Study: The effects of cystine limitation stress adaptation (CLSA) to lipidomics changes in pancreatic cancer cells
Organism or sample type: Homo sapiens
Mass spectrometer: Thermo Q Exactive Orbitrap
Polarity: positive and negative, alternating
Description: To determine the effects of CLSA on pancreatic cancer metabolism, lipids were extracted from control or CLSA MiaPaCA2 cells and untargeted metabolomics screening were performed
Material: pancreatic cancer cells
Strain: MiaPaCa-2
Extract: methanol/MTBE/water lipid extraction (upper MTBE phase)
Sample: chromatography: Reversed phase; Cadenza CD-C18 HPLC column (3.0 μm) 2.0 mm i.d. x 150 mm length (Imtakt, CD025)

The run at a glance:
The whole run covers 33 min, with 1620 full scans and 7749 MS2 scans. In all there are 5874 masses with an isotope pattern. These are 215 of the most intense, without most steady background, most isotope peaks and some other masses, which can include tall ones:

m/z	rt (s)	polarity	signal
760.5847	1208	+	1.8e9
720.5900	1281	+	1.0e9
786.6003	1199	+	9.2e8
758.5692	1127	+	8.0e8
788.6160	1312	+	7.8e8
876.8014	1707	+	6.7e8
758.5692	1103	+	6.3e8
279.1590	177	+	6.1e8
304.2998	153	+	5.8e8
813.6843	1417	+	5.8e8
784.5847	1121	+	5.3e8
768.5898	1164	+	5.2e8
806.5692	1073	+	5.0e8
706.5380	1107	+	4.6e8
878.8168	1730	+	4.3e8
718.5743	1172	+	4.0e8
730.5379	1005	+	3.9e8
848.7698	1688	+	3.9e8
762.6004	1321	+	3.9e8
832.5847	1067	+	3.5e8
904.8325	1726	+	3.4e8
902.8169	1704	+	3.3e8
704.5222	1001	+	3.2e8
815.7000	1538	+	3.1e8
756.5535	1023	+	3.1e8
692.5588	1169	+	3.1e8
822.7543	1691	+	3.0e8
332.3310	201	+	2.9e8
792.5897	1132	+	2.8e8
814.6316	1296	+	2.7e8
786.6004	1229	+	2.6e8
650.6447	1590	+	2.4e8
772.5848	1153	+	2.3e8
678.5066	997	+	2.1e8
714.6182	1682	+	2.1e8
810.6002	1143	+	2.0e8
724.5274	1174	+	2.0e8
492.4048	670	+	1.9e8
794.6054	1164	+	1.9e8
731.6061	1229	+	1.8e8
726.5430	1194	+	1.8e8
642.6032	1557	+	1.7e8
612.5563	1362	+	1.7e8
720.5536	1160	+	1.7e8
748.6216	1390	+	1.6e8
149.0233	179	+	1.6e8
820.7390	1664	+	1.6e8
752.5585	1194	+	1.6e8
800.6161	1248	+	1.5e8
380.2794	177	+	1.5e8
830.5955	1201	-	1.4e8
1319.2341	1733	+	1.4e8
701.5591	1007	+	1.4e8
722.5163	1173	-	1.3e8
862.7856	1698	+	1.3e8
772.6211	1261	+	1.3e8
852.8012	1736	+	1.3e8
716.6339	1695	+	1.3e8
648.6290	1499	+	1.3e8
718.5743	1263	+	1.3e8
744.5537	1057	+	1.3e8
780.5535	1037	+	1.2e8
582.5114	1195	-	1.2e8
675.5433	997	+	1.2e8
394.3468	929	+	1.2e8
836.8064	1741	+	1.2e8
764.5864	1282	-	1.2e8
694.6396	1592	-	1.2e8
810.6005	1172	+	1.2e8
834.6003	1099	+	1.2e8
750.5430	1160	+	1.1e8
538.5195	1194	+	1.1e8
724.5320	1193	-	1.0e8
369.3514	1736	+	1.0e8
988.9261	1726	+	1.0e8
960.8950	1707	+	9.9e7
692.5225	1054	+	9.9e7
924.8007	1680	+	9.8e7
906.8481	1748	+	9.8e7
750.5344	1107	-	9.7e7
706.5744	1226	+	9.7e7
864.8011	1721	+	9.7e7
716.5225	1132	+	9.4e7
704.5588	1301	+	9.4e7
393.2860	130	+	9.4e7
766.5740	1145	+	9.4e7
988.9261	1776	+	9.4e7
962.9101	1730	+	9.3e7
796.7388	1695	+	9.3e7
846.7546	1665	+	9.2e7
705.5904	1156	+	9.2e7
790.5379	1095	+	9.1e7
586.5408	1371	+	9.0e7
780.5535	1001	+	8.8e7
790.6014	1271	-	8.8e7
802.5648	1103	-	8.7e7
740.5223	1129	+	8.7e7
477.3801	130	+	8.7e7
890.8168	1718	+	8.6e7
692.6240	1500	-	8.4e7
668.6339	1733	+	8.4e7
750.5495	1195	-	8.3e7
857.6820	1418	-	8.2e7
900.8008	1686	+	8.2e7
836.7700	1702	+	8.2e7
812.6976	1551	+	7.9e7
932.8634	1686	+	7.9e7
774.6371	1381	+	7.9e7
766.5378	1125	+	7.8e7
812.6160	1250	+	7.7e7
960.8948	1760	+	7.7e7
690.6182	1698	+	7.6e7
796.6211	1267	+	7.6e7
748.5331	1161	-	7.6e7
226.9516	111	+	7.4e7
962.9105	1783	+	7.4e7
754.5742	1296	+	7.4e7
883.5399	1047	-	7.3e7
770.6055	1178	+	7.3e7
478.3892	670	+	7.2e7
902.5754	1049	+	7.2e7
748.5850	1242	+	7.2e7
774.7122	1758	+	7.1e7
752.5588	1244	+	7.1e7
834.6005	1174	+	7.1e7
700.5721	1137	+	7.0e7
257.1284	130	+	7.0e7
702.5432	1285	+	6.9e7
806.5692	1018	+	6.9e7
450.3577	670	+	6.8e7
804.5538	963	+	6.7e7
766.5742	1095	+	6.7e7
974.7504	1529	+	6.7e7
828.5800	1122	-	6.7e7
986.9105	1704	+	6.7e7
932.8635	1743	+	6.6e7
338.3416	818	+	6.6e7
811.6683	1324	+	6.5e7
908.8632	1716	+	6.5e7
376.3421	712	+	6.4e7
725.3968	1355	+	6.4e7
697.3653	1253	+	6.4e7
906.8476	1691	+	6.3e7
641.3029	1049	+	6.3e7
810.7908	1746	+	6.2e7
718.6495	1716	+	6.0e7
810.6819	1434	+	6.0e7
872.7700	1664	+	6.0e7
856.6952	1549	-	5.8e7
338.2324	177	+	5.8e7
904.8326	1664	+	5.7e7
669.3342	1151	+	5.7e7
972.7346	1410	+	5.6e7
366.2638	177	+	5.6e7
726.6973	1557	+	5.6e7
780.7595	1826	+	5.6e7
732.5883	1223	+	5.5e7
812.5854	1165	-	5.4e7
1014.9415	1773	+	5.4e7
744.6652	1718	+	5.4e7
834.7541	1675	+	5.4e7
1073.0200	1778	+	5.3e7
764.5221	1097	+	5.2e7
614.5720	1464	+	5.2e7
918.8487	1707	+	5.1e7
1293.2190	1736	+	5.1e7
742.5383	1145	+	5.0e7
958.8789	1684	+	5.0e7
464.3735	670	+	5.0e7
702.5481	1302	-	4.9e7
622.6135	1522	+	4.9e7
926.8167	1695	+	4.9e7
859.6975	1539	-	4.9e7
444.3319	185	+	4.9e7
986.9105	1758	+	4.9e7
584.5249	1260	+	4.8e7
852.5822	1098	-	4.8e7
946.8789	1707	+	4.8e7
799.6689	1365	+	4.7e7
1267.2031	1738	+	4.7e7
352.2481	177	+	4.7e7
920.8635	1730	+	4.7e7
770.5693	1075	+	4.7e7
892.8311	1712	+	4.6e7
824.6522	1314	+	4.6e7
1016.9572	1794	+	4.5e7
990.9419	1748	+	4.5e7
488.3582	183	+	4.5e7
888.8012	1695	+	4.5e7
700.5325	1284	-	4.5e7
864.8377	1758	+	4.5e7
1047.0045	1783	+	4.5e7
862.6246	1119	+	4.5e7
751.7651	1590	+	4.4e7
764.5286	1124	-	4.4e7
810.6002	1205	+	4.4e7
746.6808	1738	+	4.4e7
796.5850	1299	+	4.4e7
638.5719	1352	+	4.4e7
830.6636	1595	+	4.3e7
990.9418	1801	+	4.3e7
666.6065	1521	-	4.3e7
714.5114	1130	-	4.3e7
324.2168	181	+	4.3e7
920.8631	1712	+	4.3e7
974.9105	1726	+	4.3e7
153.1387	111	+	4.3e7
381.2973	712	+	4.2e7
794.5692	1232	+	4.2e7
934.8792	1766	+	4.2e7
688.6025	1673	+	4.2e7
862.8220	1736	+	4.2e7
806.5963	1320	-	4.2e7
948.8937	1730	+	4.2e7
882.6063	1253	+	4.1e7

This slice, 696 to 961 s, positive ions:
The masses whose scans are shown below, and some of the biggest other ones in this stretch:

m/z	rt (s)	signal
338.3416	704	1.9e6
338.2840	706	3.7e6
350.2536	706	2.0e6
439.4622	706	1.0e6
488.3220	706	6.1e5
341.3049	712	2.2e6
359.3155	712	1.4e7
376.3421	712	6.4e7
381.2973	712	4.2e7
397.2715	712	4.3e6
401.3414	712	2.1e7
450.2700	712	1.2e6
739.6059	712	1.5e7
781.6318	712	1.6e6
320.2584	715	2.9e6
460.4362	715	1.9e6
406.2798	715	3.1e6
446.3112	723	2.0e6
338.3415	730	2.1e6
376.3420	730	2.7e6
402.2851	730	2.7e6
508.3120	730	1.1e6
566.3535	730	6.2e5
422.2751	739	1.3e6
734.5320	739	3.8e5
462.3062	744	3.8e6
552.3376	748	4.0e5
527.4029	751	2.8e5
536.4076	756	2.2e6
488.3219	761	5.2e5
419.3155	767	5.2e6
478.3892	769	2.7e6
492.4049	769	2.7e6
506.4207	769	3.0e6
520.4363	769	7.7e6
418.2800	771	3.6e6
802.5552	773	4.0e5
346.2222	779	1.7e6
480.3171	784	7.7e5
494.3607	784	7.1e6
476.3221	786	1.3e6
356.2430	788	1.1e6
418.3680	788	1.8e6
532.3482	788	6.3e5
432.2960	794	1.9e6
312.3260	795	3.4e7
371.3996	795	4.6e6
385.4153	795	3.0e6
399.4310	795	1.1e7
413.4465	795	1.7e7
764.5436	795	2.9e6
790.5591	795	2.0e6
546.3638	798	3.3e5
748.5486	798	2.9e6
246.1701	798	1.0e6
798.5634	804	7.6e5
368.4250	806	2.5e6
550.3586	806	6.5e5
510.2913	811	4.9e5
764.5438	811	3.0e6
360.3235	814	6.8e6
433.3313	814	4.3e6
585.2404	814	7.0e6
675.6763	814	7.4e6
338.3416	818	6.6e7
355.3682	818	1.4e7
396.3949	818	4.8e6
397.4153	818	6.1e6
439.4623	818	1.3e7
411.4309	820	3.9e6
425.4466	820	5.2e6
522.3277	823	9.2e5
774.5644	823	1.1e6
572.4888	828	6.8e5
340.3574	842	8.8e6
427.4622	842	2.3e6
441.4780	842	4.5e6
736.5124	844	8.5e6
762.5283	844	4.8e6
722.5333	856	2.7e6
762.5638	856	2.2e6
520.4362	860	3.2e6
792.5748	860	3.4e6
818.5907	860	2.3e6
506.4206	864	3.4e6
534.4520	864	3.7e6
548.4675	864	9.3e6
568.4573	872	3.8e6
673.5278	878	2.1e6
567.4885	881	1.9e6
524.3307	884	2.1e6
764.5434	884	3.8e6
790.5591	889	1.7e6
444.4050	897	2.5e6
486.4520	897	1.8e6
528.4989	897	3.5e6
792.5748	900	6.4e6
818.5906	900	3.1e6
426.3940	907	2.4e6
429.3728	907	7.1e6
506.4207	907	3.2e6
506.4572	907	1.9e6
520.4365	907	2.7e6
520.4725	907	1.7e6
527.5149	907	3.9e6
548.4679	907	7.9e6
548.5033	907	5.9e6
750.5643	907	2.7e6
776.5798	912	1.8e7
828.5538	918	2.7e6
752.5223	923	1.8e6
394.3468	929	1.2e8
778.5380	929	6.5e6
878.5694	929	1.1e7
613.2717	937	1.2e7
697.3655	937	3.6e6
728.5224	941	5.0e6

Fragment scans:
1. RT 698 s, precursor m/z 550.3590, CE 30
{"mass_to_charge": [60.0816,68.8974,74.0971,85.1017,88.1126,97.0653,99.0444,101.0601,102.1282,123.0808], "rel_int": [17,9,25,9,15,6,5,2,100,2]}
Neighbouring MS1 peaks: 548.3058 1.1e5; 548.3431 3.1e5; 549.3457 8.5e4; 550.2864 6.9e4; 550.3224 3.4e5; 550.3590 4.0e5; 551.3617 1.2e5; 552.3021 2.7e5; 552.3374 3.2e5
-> Candidate ion formulas, none certain: C27H52NO10+, score 0.74. Under C27H52NO10+: peaks explained: 99.0444 C5H7O2+, 97.0653 C6H9O+, 85.1017 C6H13+. The spectrum may be mixed.

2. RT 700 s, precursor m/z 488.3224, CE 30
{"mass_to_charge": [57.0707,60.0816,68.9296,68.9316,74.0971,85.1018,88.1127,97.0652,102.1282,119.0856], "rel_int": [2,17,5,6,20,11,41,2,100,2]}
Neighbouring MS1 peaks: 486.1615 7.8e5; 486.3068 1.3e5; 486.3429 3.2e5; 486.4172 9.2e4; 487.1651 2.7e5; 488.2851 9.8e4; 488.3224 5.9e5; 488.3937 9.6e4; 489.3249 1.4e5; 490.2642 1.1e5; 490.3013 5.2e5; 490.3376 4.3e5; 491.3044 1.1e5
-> Low-mass fragments fit 102.1282 C6H16N+, 88.1127 C5H14N+, 85.1018 C6H13+, 74.0971 C4H12N+. Candidate ion formulas, none certain: C25H46NO8+, score 0.83.

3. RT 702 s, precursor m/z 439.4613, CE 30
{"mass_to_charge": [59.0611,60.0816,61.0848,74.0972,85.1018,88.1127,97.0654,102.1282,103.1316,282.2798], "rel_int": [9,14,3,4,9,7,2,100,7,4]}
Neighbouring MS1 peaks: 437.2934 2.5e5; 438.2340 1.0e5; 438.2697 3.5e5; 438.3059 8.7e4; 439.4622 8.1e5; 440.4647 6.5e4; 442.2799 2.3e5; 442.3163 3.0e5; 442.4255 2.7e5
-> Low-mass fragments fit 102.1282 C6H16N+, 88.1127 C5H14N+, 85.1018 C6H13+, 59.0611 C2H7N2+. Candidate ion formulas, none certain: C28H59N2O+, score 0.47.

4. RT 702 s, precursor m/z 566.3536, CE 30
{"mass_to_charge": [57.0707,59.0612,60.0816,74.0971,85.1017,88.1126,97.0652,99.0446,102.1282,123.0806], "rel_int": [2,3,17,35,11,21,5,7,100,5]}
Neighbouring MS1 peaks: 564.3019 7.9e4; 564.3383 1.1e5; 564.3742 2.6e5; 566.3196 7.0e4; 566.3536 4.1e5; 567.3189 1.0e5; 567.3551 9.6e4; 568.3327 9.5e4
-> Candidate ion formulas, none certain: C27H52NO11+, score 0.80. Under C27H52NO11+: assigned ions: 123.0806 C8H11O+, 99.0446 C5H7O2+, 97.0652 C6H9O+, 85.1017 C6H13+.

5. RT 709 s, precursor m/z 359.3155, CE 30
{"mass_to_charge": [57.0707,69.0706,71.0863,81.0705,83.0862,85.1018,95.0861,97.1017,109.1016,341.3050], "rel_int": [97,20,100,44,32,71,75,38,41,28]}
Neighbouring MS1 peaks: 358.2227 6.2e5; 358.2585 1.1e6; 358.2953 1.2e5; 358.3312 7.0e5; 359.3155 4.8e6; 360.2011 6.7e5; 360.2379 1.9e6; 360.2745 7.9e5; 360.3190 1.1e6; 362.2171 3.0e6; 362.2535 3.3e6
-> Lipid MG 18:0 (C21H42O4, [M+H]+), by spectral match. Class: monoacylglycerol.
Peaks:
57.0707: C4H9+
69.0706: C5H9+
71.0863: C5H11+
81.0705: C6H9+
83.0862: C6H11+
85.1018: C6H13+
95.0861: C7H11+
97.1017: C7H13+
109.1016: C8H13+
341.3050: C21H41O3+ loss of H2O

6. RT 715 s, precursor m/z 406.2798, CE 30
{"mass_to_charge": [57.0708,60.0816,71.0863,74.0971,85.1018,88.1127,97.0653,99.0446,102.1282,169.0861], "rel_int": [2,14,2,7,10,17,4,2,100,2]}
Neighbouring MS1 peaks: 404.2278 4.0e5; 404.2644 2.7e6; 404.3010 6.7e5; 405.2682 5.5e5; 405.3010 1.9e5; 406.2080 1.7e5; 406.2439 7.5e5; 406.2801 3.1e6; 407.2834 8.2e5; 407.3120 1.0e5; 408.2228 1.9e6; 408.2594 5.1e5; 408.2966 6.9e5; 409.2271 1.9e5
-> Ion formula probably C20H40NO7+. Another ion of the same compound would help confirm this.
Peaks:
60.0816: C3H10N+
74.0971: C4H12N+
85.1018: C6H13+
88.1127: C5H14N+
102.1282: C6H16N+

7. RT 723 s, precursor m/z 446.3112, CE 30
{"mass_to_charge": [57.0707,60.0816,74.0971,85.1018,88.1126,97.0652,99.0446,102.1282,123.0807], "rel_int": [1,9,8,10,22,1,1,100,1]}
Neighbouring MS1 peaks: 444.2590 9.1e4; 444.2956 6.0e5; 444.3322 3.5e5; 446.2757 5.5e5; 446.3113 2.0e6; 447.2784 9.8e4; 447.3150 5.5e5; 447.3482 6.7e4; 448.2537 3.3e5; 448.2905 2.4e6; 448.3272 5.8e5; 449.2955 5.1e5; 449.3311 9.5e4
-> Candidate ion formulas, none certain: C23H44NO7+, score 0.90. Under C23H44NO7+: fragments: 102.1282 C6H16N+, 88.1126 C5H14N+, 85.1018 C6H13+, 74.0971 C4H12N+, 60.0816 C3H10N+.

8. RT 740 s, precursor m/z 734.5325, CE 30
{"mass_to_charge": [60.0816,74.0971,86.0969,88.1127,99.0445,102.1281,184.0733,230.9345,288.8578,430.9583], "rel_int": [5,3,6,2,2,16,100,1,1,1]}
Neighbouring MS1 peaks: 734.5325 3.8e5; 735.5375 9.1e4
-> A weak lead: PS O-33:1, C39H76NO9P, [M+H]+.
Peaks:
60.0816: C3H10N+
86.0969: C5H12N+
102.1281: C6H16N+
184.0733: C5H15NO4P+

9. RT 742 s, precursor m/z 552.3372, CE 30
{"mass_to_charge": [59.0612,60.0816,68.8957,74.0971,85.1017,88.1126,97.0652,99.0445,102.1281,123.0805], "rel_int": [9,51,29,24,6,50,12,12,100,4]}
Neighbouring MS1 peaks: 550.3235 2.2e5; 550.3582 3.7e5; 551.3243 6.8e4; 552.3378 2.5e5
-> Low-mass fragments fit 102.1281 C6H16N+, 99.0445 C5H7O2+, 97.0652 C6H9O+, 88.1126 C5H14N+, 85.1017 C6H13+, 74.0971 C4H12N+.

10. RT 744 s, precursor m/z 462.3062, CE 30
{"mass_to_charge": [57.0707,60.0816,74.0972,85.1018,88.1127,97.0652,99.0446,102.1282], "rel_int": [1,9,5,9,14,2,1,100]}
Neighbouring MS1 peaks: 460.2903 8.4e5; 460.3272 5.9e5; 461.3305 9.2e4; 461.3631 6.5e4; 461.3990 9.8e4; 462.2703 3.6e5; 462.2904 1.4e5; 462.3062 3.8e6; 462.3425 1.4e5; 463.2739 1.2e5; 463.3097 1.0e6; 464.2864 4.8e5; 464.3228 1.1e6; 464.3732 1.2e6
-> Low-mass fragments fit 102.1282 C6H16N+, 88.1127 C5H14N+, 85.1018 C6H13+, 74.0972 C4H12N+. Candidate ion formulas, none certain: C23H44NO8+, score 0.87.

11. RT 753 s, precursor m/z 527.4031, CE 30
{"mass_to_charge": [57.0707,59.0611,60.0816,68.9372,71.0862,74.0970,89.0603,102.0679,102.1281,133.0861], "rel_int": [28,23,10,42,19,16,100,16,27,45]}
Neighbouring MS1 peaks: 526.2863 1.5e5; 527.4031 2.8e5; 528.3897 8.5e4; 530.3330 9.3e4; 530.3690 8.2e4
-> Low-mass fragments fit 133.0861 C6H13O3+, 102.1281 C6H16N+, 89.0603 C4H9O2+, 74.0970 C4H12N+, 71.0862 C5H11+, 59.0611 C2H7N2+. Possible markers: 133.0861 (polyethylene glycol unit), 89.0603 (polyethylene glycol unit).

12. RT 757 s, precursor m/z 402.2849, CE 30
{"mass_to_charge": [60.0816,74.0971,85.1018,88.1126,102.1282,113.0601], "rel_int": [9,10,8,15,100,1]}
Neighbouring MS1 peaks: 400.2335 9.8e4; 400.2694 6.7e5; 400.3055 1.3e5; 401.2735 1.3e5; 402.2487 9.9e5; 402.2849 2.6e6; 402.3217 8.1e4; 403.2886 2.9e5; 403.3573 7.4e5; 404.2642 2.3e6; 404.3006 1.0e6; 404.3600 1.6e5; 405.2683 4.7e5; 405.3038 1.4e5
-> Ion formula probably C21H40NO6+.
Peaks:
60.0816: C3H10N+
74.0971: C4H12N+
85.1018: C6H13+
88.1126: C5H14N+
102.1282: C6H16N+

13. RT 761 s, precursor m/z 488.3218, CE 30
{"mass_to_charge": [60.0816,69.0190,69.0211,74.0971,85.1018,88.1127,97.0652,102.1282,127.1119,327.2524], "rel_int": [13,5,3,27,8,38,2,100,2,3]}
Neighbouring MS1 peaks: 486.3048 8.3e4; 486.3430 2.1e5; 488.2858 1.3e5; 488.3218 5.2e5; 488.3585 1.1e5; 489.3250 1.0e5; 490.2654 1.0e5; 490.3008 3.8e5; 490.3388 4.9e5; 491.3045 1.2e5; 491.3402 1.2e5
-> Low-mass fragments fit 102.1282 C6H16N+, 88.1127 C5H14N+, 85.1018 C6H13+, 74.0971 C4H12N+. Candidate ion formulas, none certain: C25H46NO8+, score 0.86.

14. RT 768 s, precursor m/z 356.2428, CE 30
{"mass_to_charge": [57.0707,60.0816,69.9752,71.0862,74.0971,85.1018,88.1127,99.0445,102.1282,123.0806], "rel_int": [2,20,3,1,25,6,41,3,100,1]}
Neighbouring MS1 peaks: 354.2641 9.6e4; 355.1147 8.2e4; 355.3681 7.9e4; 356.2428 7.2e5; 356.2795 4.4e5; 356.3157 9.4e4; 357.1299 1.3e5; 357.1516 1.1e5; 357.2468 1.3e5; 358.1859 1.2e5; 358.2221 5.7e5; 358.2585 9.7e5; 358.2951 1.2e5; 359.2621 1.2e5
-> Ion formula probably C19H34NO5+.
Peaks:
60.0816: C3H10N+
74.0971: C4H12N+
85.1018: C6H13+
88.1127: C5H14N+
102.1282: C6H16N+
Candidates for C19H30O5 [M+NH4]+, with the chance of each:
Dodecyl gallate, CCCCCCCCCCCCOC(=O)c1cc(O)c(O)c(O)c1 0.18
none of these 0.82

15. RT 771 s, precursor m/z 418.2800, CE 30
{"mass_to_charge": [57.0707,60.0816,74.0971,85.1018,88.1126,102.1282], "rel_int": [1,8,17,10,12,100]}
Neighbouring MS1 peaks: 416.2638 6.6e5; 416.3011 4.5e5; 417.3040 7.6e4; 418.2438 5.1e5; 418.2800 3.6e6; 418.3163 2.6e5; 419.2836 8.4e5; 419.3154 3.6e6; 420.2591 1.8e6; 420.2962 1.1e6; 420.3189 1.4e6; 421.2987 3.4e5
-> Candidate ion formulas, none certain: C21H40NO7+, score 0.85. Under C21H40NO7+: assigned ions: 102.1282 C6H16N+, 88.1126 C5H14N+, 85.1018 C6H13+, 74.0971 C4H12N+, 60.0816 C3H10N+.

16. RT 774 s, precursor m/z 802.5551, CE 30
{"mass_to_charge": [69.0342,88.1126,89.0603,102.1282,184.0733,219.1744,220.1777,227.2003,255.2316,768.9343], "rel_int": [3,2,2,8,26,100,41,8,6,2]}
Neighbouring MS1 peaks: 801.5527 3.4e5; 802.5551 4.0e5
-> [M+NH4]+ of C48H69N3O6; best candidate, uncertain: Irganox 3114, CC(C)(C)c1cc(Cn2c(=O)n(Cc3cc(C(C)(C)C)c(O)c(C(C)(C)C)c3)c(=O)n(Cc3cc(C(C)(C)C)c(O)c(C(C)(C)C)c3)c2=O)cc(C(C)(C)C)c1O. What was isolated is the M+1 isotope of that ion.

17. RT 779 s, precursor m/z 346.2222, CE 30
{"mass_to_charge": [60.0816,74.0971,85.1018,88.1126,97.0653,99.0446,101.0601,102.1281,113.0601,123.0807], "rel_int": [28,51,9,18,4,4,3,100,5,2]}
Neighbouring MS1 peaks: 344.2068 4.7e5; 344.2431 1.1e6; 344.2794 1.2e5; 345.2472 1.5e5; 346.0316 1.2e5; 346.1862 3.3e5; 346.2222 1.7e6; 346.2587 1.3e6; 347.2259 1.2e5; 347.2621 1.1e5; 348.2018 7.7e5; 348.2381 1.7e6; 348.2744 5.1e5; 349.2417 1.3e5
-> Ion formula probably C17H32NO6+. The spectrum may be mixed.
Peaks:
85.1018: C6H13+
97.0653: C6H9O+
113.0601: C6H9O2+

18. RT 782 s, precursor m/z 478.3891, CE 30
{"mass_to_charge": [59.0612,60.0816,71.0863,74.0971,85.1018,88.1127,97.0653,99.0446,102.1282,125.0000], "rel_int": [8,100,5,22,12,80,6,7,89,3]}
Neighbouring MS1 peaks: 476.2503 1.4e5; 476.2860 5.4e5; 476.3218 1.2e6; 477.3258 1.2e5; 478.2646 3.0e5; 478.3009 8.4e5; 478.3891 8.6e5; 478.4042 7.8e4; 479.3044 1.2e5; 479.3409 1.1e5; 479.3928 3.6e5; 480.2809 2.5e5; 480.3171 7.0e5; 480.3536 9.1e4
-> Ion formula probably C29H52NO4+. Class: Steroids and steroid derivatives. The spectrum may be mixed.
Peaks:
71.0863: C5H11+
85.1018: C6H13+
97.0653: C6H9O+
99.0446: C5H7O2+

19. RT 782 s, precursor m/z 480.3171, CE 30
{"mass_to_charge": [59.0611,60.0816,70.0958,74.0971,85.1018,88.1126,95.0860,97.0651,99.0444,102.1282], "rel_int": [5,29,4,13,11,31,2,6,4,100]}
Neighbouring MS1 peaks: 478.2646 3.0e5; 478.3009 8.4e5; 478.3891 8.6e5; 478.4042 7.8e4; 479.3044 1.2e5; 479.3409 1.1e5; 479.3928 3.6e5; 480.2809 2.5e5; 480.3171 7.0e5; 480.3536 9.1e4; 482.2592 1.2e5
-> Candidate ion formulas, none certain: C23H46NO9+, score 0.63. Under C23H46NO9+: assigned ions: 99.0444 C5H7O2+, 97.0651 C6H9O+, 85.1018 C6H13+.

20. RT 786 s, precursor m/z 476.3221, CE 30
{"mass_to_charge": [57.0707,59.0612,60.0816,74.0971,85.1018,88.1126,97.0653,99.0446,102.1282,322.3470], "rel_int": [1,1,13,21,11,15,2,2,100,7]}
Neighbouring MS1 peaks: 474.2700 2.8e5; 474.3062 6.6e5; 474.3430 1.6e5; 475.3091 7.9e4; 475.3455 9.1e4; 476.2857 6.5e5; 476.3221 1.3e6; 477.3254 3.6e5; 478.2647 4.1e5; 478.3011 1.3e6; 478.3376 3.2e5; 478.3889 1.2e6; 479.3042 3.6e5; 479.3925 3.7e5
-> Low-mass fragments fit 102.1282 C6H16N+, 88.1126 C5H14N+, 85.1018 C6H13+, 74.0971 C4H12N+. Candidate ion formulas, none certain: C24H46NO8+, score 0.88.

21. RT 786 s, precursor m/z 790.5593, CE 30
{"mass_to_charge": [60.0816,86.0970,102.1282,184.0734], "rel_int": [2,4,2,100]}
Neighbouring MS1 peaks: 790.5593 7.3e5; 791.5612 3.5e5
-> Probably PC 34:2;O2, C42H80NO10P, as [M+H]+.
Peaks:
86.0970: C5H12N+
184.0734: C5H15NO4P+

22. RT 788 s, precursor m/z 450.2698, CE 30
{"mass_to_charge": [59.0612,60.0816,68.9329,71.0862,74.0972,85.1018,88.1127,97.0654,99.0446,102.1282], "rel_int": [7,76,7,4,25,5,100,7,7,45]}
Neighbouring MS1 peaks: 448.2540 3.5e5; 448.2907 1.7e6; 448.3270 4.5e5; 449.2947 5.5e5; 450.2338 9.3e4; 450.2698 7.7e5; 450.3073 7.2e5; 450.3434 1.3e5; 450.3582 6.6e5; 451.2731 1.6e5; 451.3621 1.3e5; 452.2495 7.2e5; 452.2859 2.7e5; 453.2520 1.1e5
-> Low-mass fragments fit 102.1282 C6H16N+, 99.0446 C5H7O2+, 97.0654 C6H9O+, 88.1127 C5H14N+, 74.0972 C4H12N+. The spectrum may be mixed.

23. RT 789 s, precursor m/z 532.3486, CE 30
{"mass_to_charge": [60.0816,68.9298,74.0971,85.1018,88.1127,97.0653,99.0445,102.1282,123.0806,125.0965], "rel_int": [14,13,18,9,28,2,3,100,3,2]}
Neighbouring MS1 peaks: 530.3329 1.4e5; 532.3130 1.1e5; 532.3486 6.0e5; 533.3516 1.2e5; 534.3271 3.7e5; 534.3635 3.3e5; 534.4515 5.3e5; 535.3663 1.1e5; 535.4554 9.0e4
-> Low-mass fragments fit 102.1282 C6H16N+, 88.1127 C5H14N+, 85.1018 C6H13+, 74.0971 C4H12N+. Candidate ion formulas, none certain: C27H50NO9+, score 0.83.

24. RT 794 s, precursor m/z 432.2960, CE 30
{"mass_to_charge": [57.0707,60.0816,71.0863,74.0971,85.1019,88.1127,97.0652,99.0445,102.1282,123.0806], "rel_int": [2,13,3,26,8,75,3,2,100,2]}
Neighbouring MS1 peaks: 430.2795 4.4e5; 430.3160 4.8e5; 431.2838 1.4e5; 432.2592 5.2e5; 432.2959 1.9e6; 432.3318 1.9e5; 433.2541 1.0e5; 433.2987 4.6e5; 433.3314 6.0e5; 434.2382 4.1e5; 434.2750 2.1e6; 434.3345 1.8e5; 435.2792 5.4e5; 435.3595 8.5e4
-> Ion formula probably C22H42NO7+.
Peaks:
85.1019: C6H13+

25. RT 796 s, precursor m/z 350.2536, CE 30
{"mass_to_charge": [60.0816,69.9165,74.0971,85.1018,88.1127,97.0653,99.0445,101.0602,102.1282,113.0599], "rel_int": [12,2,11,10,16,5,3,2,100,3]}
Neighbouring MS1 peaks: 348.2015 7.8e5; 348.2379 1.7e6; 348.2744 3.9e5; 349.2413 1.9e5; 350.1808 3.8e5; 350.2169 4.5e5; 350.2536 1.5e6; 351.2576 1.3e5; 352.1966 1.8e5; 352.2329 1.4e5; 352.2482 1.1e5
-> Ion formula probably C17H36NO6+.
Peaks:
85.1018: C6H13+
97.0653: C6H9O+

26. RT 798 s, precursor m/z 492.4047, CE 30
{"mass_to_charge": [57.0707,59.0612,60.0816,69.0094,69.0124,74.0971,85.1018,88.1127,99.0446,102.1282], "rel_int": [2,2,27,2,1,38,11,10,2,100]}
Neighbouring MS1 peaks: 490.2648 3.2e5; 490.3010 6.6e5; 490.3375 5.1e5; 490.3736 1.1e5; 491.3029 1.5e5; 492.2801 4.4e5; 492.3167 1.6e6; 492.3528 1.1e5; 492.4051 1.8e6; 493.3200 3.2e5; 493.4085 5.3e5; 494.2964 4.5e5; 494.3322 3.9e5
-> Ion formula probably C30H54NO4+. The spectrum may be mixed.
Peaks:
85.1018: C6H13+

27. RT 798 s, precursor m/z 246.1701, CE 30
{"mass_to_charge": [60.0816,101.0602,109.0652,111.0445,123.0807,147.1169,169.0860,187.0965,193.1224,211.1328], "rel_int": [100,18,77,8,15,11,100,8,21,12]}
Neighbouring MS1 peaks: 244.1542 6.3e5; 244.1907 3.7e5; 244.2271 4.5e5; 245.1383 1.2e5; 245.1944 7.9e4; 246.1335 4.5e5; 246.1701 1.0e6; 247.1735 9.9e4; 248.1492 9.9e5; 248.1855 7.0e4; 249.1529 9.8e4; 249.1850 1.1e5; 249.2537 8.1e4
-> The ion is C12H24NO4+.
Peaks:
101.0602: C5H9O2+ loss of C7H15NO2
109.0652: C7H9O+
111.0445: C6H7O2+
123.0807: C8H11O+
147.1169: C11H15+
169.0860: C9H13O3+
187.0965: C9H15O4+ loss of C3H9N
193.1224: C12H17O2+ loss of 2 H2O + NH3
211.1328: C12H19O3+ loss of H2O + NH3

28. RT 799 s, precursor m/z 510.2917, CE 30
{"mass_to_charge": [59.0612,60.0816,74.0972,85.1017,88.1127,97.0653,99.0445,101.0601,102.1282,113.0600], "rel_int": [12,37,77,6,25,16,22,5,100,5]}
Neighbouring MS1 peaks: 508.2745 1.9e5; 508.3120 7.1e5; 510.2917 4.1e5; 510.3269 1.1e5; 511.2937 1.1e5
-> Low-mass fragments fit 102.1282 C6H16N+, 99.0445 C5H7O2+, 97.0653 C6H9O+, 88.1127 C5H14N+, 85.1017 C6H13+, 74.0972 C4H12N+.

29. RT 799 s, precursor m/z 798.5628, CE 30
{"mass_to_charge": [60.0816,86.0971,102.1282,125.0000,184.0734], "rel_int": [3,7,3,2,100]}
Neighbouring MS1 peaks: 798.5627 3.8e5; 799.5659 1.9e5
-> Lipid PC 36:4;O (C44H80NO9P, [M+H]+); chains and positions are not fixed.
Peaks:
86.0971: C5H12N+
184.0734: C5H15NO4P+

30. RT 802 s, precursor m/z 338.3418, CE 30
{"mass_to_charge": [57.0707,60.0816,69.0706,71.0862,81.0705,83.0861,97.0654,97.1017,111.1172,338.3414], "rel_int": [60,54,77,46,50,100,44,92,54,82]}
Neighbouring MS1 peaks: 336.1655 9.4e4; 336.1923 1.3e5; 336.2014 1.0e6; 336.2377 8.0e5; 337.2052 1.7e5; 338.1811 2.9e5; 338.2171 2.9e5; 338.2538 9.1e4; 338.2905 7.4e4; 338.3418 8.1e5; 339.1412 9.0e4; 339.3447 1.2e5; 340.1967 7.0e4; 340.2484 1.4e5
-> Ion C22H44NO+, likely [M+H]+ of C22H43NO; structure open. Class: Fatty Acyls. The spectrum may be mixed.
Peaks:
57.0707: C4H9+
60.0816: C3H10N+
69.0706: C5H9+
71.0862: C5H11+
81.0705: C6H9+
83.0861: C6H11+
97.0654: C6H9O+
97.1017: C7H13+
111.1172: C8H15+
338.3414: C22H44NO+ precursor

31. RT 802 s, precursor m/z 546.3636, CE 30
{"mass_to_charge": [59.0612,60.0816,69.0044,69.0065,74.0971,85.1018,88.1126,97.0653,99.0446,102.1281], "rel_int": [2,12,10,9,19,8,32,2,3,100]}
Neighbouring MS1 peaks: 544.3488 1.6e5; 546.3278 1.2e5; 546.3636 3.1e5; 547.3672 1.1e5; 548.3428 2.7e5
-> Low-mass fragments fit 102.1281 C6H16N+, 88.1126 C5H14N+, 85.1018 C6H13+, 74.0971 C4H12N+. Candidate ion formulas, none certain: C28H52NO9+, score 0.77.

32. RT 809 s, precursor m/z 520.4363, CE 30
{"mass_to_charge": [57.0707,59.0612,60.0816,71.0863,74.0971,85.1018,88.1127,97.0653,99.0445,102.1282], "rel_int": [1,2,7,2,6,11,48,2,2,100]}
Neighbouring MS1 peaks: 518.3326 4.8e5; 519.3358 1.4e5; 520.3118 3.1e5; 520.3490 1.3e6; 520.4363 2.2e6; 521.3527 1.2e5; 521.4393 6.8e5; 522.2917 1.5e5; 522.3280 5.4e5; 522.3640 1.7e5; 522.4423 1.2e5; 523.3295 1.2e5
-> The ion is best explained as C32H58NO4+.
Peaks:
60.0816: C3H10N+
74.0971: C4H12N+
85.1018: C6H13+
88.1127: C5H14N+
102.1282: C6H16N+

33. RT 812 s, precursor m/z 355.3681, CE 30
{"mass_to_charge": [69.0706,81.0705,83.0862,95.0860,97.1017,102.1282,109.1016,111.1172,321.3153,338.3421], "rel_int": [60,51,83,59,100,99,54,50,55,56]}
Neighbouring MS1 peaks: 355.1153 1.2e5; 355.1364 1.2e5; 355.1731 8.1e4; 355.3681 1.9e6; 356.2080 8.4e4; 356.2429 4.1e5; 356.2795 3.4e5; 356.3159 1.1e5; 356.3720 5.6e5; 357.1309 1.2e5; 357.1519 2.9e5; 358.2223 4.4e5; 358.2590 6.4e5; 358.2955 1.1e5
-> Appears at about the same time as scan 30, and the two masses fit one molecule, C22H43NO, as [M+H]+ there and [M+NH4]+ here. A weak lead: FA 22:1 amide, C22H43NO, [M+NH4]+.
Peaks:
69.0706: C5H9+
81.0705: C6H9+
83.0862: C6H11+
95.0860: C7H11+
97.1017: C7H13+
102.1282: C6H16N+
109.1016: C8H13+
111.1172: C8H15+
338.3421: C22H44NO+ loss of NH3

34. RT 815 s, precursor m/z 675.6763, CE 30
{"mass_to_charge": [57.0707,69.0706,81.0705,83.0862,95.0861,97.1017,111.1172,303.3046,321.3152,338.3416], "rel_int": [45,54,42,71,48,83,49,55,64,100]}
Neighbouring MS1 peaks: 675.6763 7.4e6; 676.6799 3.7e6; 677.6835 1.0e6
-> Elutes with scan 33, and the two masses fit one molecule, C22H43NO, as [M+NH4]+ there and [2M+H]+ here. So this ion is probably C44H87N2O2+.
Peaks:
57.0707: C4H9+
69.0706: C5H9+
81.0705: C6H9+
83.0862: C6H11+
95.0861: C7H11+
97.1017: C7H13+
111.1172: C8H15+
303.3046: C22H39+
321.3152: C22H41O+
338.3416: C22H44NO+

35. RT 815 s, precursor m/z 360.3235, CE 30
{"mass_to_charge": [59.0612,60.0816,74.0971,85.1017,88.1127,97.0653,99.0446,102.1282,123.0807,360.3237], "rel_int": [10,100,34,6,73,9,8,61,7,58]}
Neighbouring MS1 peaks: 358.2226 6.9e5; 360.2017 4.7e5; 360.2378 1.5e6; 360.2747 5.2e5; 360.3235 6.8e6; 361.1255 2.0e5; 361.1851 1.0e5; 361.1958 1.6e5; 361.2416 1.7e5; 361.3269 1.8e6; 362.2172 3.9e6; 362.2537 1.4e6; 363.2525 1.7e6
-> Elutes with scan 33, and the two masses fit one molecule, C22H43NO, as [M+NH4]+ there and [M+Na]+ here. A weak lead: FA 22:1 amide, C22H43NO, [M+Na]+. Another ion of the same compound would help confirm this.
Peaks:
60.0816: C3H10N+
74.0971: C4H12N+
85.1017: C6H13+
88.1127: C5H14N+
97.0653: C6H9O+
102.1282: C6H16N+
123.0807: C8H11O+
360.3237: C22H43NNaO+ precursor

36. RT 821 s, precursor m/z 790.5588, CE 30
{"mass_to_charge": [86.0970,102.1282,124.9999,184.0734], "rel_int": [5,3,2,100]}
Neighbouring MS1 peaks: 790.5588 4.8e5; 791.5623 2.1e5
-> Ion C42H81NO10P+, likely [M+H]+ of C42H80NO10P; structure open. Class: Glycerophospholipids.
Peaks:
86.0970: C5H12N+
184.0734: C5H15NO4P+

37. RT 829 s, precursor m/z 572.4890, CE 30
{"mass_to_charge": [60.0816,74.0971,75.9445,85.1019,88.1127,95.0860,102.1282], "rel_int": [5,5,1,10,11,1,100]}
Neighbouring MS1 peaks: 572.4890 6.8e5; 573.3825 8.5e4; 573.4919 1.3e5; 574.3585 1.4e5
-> Formula only (level 4): ion C33H66NO6+; adduct uncertain.
Peaks:
85.1019: C6H13+

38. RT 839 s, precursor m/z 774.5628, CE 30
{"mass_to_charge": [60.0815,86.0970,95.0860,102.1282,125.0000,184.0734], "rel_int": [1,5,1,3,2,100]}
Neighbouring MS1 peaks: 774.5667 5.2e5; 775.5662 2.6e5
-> Probably PC 34:2;O, C42H80NO9P, as [M+H]+.
Peaks:
86.0970: C5H12N+
184.0734: C5H15NO4P+

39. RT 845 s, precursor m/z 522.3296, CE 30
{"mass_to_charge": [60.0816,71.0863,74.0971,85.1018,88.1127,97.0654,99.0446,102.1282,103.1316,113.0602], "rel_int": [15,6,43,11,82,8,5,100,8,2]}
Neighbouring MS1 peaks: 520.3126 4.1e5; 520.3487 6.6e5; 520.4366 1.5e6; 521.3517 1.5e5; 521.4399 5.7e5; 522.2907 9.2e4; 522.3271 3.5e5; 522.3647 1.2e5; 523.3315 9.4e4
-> Low-mass fragments fit 102.1282 C6H16N+, 97.0654 C6H9O+, 88.1127 C5H14N+, 85.1018 C6H13+, 74.0971 C4H12N+, 71.0863 C5H11+. Candidate ion formulas, none certain: C25H48NO10+, score 0.19.

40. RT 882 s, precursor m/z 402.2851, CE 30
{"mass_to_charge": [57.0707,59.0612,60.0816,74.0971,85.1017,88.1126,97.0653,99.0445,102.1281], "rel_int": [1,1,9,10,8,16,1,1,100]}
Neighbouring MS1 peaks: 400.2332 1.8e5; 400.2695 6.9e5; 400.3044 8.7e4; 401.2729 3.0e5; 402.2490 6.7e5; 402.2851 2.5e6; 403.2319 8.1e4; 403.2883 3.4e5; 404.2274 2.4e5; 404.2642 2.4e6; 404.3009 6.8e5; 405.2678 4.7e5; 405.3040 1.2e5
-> Ion formula probably C21H40NO6+.
Peaks:
60.0816: C3H10N+
74.0971: C4H12N+
85.1017: C6H13+
88.1126: C5H14N+
102.1281: C6H16N+

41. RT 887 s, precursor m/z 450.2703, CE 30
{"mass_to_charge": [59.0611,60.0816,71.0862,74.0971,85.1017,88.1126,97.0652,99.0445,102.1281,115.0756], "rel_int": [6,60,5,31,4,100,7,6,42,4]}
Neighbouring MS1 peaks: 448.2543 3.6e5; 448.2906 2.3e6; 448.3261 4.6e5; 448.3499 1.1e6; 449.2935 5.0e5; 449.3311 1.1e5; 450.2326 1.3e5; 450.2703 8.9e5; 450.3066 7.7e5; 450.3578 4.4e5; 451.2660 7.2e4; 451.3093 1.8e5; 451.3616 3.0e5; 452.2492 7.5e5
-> Low-mass fragments fit 102.1281 C6H16N+, 99.0445 C5H7O2+, 97.0652 C6H9O+, 88.1126 C5H14N+, 74.0971 C4H12N+, 71.0862 C5H11+, 59.0611 C2H7N2+. The spectrum may be mixed.

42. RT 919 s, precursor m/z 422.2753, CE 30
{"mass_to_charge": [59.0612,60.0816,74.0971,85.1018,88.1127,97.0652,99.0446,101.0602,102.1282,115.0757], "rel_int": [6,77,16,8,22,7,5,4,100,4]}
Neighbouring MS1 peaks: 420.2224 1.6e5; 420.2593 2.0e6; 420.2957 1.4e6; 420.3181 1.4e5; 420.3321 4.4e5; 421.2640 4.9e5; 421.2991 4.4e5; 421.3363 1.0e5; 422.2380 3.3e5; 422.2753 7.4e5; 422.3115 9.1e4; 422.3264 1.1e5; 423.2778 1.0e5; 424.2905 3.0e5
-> Low-mass fragments fit 102.1282 C6H16N+, 97.0652 C6H9O+, 88.1127 C5H14N+, 85.1018 C6H13+, 74.0971 C4H12N+.

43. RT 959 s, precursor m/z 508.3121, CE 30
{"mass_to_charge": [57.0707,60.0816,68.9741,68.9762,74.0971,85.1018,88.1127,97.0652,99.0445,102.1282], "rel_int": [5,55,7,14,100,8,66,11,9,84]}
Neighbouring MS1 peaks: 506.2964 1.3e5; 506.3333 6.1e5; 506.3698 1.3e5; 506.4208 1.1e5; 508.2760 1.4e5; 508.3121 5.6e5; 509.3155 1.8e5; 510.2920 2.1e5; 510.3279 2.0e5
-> Candidate ion formulas, none certain: C24H46NO10+, score 0.73. Under C24H46NO10+: assigned product ions: 99.0445 C5H7O2+, 97.0652 C6H9O+, 85.1018 C6H13+, 57.0707 C4H9+.

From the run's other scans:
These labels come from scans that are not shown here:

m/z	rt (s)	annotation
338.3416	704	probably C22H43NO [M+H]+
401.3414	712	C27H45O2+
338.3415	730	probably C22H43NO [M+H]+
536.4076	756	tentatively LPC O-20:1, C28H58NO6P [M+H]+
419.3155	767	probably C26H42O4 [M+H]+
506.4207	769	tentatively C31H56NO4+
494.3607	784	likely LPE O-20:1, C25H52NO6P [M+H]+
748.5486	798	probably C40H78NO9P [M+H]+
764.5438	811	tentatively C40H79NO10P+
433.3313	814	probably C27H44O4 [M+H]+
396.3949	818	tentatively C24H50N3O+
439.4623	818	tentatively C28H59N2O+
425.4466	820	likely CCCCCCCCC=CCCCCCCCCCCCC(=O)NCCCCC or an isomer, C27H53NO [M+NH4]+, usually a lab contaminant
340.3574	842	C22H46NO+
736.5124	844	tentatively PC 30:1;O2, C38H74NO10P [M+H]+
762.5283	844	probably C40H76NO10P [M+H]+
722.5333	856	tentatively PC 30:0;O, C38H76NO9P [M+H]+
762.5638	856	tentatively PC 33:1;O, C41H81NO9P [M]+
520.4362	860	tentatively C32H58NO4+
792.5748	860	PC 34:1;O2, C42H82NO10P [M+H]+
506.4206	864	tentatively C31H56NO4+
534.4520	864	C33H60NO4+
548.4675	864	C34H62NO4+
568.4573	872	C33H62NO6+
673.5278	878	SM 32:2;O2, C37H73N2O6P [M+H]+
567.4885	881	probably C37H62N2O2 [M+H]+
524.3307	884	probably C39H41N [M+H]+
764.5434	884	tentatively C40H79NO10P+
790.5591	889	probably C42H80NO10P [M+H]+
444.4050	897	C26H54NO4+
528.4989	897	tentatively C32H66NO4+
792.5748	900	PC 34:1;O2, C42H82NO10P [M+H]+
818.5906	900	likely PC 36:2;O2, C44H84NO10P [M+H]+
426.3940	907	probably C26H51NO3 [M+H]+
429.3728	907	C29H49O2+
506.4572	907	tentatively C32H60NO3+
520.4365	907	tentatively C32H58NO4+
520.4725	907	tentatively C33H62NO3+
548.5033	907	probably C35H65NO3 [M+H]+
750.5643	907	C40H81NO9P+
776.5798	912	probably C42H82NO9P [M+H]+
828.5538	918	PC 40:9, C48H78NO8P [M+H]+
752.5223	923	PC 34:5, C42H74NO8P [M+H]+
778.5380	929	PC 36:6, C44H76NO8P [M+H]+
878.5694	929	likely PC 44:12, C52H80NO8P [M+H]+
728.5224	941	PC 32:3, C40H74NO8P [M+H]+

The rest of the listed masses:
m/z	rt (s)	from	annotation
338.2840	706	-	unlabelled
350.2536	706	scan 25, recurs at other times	tentatively C17H36NO6+ (perhaps background, or a peak's tail)
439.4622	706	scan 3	unlabelled
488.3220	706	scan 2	unlabelled
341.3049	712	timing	probably [M+H-H2O]+ of the molecule that gives 359.3155 (putatively MG 18:0)
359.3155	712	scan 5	putatively MG 18:0, C21H42O4 [M+H]+
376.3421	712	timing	probably [M+NH4]+ of the molecule that gives 359.3155 (putatively MG 18:0)
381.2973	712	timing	probably [M+Na]+ of the molecule that gives 359.3155 (putatively MG 18:0)
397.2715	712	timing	probably [M+K]+ of the molecule that gives 359.3155 (putatively MG 18:0)
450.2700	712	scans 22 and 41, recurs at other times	unlabelled (perhaps background, or a peak's tail)
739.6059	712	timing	probably [2M+Na]+ of the molecule that gives 359.3155 (putatively MG 18:0)
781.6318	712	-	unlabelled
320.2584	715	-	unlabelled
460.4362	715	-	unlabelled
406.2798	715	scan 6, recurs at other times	tentatively C20H40NO7+ (perhaps background, or a peak's tail)
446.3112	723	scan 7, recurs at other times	unlabelled (perhaps background, or a peak's tail)
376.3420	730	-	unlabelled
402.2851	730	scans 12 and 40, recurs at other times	tentatively C21H40NO6+ (perhaps background, or a peak's tail)
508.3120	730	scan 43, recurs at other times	unlabelled (perhaps background, or a peak's tail)
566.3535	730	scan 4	unlabelled
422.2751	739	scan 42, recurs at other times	unlabelled (perhaps background, or a peak's tail)
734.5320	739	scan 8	tentatively PS O-33:1, C39H76NO9P [M+H]+
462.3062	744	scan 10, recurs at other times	unlabelled (perhaps background, or a peak's tail)
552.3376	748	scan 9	unlabelled
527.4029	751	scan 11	unlabelled
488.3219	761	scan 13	unlabelled
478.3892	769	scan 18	tentatively C29H52NO4+ (the spectrum may be mixed)
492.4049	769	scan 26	tentatively C30H54NO4+ (the spectrum may be mixed)
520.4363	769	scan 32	C32H58NO4+
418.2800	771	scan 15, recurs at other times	unlabelled (perhaps background, or a peak's tail)
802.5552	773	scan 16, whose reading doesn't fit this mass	unlabelled
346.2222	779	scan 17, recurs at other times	tentatively C17H32NO6+ (the spectrum may be mixed) (perhaps background, or a peak's tail)
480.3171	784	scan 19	unlabelled
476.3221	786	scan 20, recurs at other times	unlabelled (perhaps background, or a peak's tail)
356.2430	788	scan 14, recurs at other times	tentatively C19H34NO5+ (perhaps background, or a peak's tail)
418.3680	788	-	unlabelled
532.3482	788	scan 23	unlabelled
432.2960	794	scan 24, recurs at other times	tentatively C22H42NO7+ (perhaps background, or a peak's tail)
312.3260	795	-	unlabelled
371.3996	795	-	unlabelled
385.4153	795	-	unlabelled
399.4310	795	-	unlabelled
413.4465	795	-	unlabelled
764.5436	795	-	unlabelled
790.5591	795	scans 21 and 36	likely PC 34:2;O2, C42H80NO10P [M+H]+
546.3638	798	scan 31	unlabelled
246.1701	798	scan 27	C12H24NO4+
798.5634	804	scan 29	PC 36:4;O, C44H80NO9P [M+H]+
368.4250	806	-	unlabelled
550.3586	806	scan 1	unlabelled
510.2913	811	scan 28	unlabelled
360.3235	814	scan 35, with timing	probably [M+Na]+ of the molecule that gives 355.3682 (tentatively FA 22:1 amide), usually a lab contaminant
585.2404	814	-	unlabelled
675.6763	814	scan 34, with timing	probably [2M+H]+ of the molecule that gives 355.3682 (tentatively FA 22:1 amide), usually a lab contaminant
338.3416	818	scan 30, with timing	probably [M+H]+ of the molecule that gives 355.3682 (tentatively FA 22:1 amide), usually a lab contaminant
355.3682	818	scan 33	tentatively FA 22:1 amide, C22H43NO [M+NH4]+, usually a lab contaminant
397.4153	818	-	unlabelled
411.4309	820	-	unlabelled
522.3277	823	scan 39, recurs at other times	unlabelled (perhaps background, or a peak's tail)
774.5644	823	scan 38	likely PC 34:2;O, C42H80NO9P [M+H]+
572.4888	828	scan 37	C33H66NO6+
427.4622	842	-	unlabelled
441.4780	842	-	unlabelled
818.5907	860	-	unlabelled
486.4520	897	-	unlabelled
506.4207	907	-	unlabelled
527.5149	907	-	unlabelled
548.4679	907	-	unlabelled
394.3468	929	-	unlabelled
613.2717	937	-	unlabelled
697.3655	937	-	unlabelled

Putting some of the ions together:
- At 712 s, 6 masses probably come from one molecule, putatively MG 18:0 (C21H42O4): 359.3155 [M+H]+, 381.2973 [M+Na]+, 376.3421 [M+NH4]+, 397.2715 [M+K]+, 341.3049 [M+H-H2O]+ and 739.6059 [2M+Na]+.
- At 818 s, 4 masses probably come from one molecule, tentatively FA 22:1 amide (C22H43NO), usually a lab contaminant: 355.3682 [M+NH4]+, 338.3416 [M+H]+, 360.3235 [M+Na]+ and 675.6763 [2M+H]+.